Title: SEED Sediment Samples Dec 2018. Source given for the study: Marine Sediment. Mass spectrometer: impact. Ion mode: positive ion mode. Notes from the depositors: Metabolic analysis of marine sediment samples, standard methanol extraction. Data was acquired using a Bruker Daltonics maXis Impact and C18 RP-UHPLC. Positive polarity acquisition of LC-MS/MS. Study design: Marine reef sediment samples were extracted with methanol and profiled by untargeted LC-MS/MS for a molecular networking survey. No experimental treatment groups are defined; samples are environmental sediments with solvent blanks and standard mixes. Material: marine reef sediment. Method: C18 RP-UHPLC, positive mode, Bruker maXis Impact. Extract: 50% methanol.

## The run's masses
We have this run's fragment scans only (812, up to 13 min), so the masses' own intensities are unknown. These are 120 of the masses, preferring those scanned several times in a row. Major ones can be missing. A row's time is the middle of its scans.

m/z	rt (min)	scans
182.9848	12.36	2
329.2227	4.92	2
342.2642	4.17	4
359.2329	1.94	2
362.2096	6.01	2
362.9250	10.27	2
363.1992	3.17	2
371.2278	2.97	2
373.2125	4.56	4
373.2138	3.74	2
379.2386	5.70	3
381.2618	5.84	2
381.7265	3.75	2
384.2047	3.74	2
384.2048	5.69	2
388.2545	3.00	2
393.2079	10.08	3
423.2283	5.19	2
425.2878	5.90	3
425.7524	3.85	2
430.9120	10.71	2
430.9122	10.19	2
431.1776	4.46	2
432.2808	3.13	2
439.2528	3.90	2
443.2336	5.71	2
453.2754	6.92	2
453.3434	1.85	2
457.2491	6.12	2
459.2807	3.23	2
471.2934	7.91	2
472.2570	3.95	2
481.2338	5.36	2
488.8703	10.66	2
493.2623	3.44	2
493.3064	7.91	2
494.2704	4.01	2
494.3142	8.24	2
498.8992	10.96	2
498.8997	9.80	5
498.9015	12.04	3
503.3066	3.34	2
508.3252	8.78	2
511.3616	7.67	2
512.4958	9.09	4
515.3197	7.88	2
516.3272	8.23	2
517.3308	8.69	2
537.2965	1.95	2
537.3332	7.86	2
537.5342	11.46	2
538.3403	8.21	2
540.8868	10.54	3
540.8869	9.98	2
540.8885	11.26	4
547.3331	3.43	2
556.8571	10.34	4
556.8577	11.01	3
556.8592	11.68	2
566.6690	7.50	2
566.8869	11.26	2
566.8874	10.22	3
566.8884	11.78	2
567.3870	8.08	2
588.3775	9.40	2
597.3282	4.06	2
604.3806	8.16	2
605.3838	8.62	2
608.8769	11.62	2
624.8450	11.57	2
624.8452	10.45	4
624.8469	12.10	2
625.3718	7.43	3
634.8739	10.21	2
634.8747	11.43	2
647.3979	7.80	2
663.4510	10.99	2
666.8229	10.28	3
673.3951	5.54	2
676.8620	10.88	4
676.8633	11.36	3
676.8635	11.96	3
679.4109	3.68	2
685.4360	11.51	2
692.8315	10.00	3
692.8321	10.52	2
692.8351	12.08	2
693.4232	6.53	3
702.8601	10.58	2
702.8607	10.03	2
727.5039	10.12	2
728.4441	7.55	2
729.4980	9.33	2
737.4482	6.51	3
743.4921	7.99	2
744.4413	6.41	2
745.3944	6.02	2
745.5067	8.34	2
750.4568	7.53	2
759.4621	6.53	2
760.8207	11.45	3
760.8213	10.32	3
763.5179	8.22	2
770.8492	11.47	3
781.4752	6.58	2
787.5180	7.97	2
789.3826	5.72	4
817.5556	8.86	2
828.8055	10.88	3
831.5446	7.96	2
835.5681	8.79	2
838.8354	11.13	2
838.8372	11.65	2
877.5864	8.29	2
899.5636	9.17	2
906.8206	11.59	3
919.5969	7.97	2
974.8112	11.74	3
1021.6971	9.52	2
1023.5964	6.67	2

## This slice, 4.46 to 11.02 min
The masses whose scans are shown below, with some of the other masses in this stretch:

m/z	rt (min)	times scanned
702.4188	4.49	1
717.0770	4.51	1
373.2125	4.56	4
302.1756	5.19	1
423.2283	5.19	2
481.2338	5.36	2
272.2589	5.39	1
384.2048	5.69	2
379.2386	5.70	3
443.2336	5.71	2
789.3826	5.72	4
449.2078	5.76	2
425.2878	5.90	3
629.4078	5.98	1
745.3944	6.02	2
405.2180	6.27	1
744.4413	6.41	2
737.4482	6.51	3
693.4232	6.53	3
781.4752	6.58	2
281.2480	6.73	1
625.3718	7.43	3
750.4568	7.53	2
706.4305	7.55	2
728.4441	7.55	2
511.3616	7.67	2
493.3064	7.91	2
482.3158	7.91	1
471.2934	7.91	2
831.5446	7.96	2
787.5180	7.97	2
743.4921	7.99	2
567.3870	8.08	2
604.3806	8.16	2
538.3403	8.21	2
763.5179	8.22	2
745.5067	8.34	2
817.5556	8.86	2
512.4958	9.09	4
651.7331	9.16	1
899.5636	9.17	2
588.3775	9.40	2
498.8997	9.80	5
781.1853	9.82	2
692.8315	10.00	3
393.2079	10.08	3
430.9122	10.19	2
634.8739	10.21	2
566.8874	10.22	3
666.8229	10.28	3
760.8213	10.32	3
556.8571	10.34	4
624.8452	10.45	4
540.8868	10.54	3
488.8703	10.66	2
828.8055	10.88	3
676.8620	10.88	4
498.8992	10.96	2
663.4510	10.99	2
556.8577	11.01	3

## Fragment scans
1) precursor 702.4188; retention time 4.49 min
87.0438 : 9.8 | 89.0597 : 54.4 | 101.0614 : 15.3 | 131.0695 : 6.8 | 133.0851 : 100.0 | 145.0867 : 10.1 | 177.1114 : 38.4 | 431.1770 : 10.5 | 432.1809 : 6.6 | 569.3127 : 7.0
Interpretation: Low-mass fragments fit 89.0597 C4H9O2+, 87.0438 C4H7O2+.

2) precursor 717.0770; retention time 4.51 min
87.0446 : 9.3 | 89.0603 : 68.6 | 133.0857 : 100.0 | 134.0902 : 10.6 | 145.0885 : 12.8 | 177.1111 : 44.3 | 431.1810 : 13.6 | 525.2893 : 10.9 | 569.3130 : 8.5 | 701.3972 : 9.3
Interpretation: Low-mass fragments fit 133.0857 C6H13O3+.

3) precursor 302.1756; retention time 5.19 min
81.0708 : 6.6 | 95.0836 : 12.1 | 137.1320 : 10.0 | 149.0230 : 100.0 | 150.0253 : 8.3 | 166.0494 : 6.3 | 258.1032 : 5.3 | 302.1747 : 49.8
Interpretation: Composition C18H24NO3+; not identified further.
Fragment ions: 302.1747 C18H24NO3+ (precursor); 166.0494 C8H8NO3+; 149.0230 C8H5O3+; 137.1320 C10H17+; 81.0708 C6H9+

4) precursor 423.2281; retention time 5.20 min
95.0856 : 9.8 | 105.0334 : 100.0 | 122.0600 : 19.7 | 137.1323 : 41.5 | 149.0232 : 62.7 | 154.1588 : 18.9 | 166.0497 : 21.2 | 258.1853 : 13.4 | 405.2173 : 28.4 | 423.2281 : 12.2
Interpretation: Ion C25H31N2O4+, likely [M+H]+ of C25H30N2O4; structure open. Likely class: Benzene and substituted derivatives.
Fragment ions: 423.2281 C25H31N2O4+ (precursor); 405.2173 C25H29N2O3+ loss of H2O; 258.1853 C17H24NO+; 166.0497 C8H8NO3+; 154.1588 C10H20N+; 149.0232 C8H5O3+; 137.1323 C10H17+; 122.0600 C7H8NO+; 105.0334 C7H5O+; 95.0856 C7H11+

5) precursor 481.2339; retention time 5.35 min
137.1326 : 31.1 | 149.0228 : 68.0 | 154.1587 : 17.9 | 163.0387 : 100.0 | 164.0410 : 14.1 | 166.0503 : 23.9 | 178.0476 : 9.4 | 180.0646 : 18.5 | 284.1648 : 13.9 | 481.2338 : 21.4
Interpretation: Ion C27H33N2O6+, likely [M+H]+ of C27H32N2O6; structure open. Likely class: Benzene and substituted derivatives.
Fragment ions: 481.2338 C27H33N2O6+ (precursor); 284.1648 C18H22NO2+; 180.0646 C9H10NO3+; 166.0503 C8H8NO3+; 163.0387 C9H7O3+; 154.1587 C10H20N+; 149.0228 C8H5O3+; 137.1326 C10H17+

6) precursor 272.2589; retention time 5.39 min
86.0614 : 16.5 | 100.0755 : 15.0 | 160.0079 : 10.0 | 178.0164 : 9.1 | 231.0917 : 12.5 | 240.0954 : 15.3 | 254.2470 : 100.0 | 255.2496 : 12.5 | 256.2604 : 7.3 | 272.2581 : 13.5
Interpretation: Composition C16H34NO2+; not identified further.
Fragment ions: 272.2581 C16H34NO2+ (precursor); 254.2470 C16H32NO+ loss of H2O

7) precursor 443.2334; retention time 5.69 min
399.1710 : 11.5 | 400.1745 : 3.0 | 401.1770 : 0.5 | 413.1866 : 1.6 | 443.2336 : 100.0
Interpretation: Composition C28H31N2O3+; not identified further. Likely class: Benzopyrans.
Fragment ions: 443.2336 C28H31N2O3+ (precursor); 413.1866 C26H25N2O3+ loss of C2H6; 399.1710 C25H23N2O3+ loss of C3H8

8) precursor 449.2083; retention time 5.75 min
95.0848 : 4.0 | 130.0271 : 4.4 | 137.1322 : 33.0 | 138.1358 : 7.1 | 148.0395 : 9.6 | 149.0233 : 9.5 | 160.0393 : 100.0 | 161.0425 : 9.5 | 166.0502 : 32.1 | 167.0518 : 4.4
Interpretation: Ion C26H29N2O5+, likely [M+H]+ of C26H28N2O5; structure open.
Fragment ions: 166.0502 C8H8NO3+; 160.0393 C9H6NO2+; 149.0233 C8H5O3+; 148.0395 C8H6NO2+; 137.1322 C10H17+; 95.0848 C7H11+

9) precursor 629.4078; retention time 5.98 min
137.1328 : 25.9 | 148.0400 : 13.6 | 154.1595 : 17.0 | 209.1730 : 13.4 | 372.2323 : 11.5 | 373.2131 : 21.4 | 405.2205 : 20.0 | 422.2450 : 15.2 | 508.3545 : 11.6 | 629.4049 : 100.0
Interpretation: Ion C38H53N4O4+, likely [M+H]+ of C38H52N4O4; structure open.
Fragment ions: 629.4049 C38H53N4O4+ (precursor); 373.2131 C21H29N2O4+; 372.2323 C26H30NO+; 154.1595 C10H20N+; 148.0400 C8H6NO2+; 137.1328 C10H17+

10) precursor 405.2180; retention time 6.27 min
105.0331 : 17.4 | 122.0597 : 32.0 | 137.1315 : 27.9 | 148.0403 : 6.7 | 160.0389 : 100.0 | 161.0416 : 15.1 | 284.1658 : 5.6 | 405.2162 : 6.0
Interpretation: Ion C25H29N2O3+, likely [M+H]+ of C25H28N2O3; structure open.
Fragment ions: 405.2162 C25H29N2O3+ (precursor); 160.0389 C9H6NO2+; 137.1315 C10H17+; 122.0597 C7H8NO+; 105.0331 C7H5O+

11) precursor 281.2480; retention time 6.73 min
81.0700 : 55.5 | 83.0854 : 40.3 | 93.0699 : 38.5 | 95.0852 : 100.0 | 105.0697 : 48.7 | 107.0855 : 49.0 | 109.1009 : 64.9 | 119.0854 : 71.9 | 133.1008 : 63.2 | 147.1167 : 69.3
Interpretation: Composition C18H33O2+; not identified further. Likely class: Fatty Acyls.
Fragment ions: 147.1167 C11H15+; 133.1008 C10H13+; 119.0854 C9H11+; 109.1009 C8H13+; 107.0855 C8H11+; 105.0697 C8H9+; 95.0852 C7H11+; 93.0699 C7H9+; 83.0854 C6H11+; 81.0700 C6H9+

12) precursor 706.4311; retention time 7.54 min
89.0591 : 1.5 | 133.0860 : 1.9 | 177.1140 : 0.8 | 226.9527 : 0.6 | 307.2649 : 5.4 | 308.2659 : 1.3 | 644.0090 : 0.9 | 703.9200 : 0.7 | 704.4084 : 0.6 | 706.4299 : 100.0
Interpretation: Low-mass fragments fit 133.0860 C6H13O3+, 89.0591 C4H9O2+.

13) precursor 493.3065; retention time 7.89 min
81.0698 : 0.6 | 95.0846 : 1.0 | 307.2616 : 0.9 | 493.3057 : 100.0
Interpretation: Composition C30H41N2O4+; not identified further.
Structure candidates for C30H40N2O4 [M+H]+, most likely first: CNC1CCc2cc(OC)c(OC)c(OC)c2-c2ccc(N3CC4(C)CC3CC(C)(C)C4)c(=O)cc21, p=0.08; CCCCCCNC(=O)N1CC(C)Oc2cc(-c3ccc(C4CCC(CC(=O)O)CC4)cc3)ccc21, p=0.06; something else, p=0.86
Fragment ions: 493.3057 C30H41N2O4+ (precursor); 307.2616 C20H35O2+; 95.0846 C7H11+; 81.0698 C6H9+

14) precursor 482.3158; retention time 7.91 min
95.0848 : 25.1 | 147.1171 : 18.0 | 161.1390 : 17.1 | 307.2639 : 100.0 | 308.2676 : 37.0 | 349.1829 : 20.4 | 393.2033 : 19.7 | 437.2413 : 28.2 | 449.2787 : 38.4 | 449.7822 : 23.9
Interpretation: Low-mass fragments fit 161.1390 C6H17N4O+, 147.1171 C11H15+.

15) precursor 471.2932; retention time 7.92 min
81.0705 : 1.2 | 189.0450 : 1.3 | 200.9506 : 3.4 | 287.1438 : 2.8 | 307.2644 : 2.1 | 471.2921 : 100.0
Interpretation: Tentative composition C25H43O8+. A better scan would help confirm this.

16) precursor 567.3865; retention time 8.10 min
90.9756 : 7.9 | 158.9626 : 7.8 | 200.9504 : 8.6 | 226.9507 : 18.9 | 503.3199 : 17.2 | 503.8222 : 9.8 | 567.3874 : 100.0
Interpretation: Tentative composition C30H56NaO8+. A better scan would help confirm this.

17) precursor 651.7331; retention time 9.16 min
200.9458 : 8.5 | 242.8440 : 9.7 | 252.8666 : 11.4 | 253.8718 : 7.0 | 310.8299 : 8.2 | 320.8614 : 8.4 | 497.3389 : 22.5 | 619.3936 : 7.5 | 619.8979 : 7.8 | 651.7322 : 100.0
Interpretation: Likely inorganic or metal-containing ion.

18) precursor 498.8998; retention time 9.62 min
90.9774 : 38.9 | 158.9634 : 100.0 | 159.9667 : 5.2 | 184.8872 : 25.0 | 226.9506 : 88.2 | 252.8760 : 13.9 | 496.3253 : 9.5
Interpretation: Likely salt cluster ion.

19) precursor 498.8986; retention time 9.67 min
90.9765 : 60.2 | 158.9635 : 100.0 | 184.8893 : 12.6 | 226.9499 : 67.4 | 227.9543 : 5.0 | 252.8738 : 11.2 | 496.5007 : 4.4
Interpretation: Likely salt cluster ion.

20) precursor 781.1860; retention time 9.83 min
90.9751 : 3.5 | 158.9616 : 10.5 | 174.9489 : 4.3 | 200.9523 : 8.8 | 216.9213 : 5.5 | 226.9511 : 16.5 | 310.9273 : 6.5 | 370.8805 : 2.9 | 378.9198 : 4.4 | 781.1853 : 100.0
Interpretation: Likely siloxane background ion. A better scan would help confirm this.

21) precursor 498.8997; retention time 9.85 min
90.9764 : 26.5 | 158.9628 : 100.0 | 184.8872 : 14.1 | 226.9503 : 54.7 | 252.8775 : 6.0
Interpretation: Likely salt cluster ion.

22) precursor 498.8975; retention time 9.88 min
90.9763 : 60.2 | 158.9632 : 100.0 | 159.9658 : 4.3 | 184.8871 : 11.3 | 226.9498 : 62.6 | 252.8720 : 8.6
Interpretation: Likely salt cluster ion.

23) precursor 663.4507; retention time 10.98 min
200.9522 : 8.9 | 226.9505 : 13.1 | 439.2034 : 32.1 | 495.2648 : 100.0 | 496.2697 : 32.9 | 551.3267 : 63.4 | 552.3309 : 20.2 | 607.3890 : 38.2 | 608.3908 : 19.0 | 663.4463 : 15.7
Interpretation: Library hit: Tris(2,4-di-tert-butylphenyl)phosphate; C42H63O4P; [M+H]+; CC(C)(C)c1ccc(OP(=O)(Oc2ccc(C(C)(C)C)cc2C(C)(C)C)Oc2ccc(C(C)(C)C)cc2C(C)(C)C)c(C(C)(C)C)c1. Compound class: Organic acids and derivatives / Organic phosphoric acids and derivatives.
Fragment ions: 663.4463 C42H64O4P+ (precursor); 607.3890 C38H56O4P+ loss of C4H8; 551.3267 C34H48O4P+; 495.2648 C30H40O4P+; 439.2034 C26H32O4P+

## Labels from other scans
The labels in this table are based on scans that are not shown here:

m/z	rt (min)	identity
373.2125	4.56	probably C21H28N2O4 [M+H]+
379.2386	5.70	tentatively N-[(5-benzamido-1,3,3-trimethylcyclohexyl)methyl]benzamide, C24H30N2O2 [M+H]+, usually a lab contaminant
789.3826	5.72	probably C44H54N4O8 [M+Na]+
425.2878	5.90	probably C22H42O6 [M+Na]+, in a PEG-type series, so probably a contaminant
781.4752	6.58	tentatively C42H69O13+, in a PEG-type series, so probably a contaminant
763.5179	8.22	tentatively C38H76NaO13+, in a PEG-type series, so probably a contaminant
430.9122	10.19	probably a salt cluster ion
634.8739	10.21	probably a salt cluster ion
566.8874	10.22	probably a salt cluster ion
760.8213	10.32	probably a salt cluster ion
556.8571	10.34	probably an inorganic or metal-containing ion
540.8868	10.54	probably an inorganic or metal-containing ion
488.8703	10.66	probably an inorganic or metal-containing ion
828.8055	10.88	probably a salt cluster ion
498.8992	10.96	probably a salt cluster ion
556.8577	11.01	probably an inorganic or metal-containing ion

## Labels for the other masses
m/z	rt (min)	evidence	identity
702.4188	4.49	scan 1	unassigned
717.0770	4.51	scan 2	unassigned
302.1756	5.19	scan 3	C18H24NO3+
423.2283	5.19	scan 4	probably C25H30N2O4 [M+H]+
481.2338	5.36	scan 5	probably C27H32N2O6 [M+H]+
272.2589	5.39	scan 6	C16H34NO2+
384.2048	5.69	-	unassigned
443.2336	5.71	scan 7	C28H31N2O3+
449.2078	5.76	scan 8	probably C26H28N2O5 [M+H]+
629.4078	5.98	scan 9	probably C38H52N4O4 [M+H]+
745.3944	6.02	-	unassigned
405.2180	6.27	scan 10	probably C25H28N2O3 [M+H]+
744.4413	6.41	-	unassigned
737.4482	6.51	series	likely a PEG-type polymer or detergent, in a series 44.026 Da apart in neutral mass
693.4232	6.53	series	likely a PEG-type polymer or detergent, in a series 44.026 Da apart in neutral mass
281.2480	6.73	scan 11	C18H33O2+
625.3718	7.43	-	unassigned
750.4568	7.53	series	likely a PEG-type polymer or detergent, in a series 44.026 Da apart in neutral mass
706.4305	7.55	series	likely a PEG-type polymer or detergent, in a series 44.026 Da apart in neutral mass
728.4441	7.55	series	likely a PEG-type polymer or detergent, in a series 44.026 Da apart in neutral mass
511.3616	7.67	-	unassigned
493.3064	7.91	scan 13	C30H41N2O4+
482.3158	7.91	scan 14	unassigned
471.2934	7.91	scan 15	tentatively C25H43O8+, in a PEG-type series, so probably a contaminant
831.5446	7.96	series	likely a PEG-type polymer or detergent, in a series 44.026 Da apart in neutral mass
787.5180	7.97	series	likely a PEG-type polymer or detergent, in a series 44.026 Da apart in neutral mass
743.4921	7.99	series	likely a PEG-type polymer or detergent, in a series 44.026 Da apart in neutral mass
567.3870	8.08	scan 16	tentatively C30H56NaO8+
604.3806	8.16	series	likely a PEG-type polymer or detergent, in a series 44.026 Da apart in neutral mass
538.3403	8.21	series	likely a PEG-type polymer or detergent, in a series 44.026 Da apart in neutral mass
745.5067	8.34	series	likely a PEG-type polymer or detergent, in a series 44.026 Da apart in neutral mass
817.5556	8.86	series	likely a PEG-type polymer or detergent, in a series 44.026 Da apart in neutral mass
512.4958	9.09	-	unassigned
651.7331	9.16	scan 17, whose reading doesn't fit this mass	unassigned
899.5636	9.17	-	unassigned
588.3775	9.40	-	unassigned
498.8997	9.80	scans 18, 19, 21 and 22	probably a salt cluster ion
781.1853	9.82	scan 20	probably a siloxane background ion
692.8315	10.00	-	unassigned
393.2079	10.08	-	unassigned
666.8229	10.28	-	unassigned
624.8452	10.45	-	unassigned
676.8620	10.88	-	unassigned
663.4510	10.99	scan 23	putatively Tris(2,4-di-tert-butylphenyl)phosphate, C42H63O4P [M+H]+, usually a lab contaminant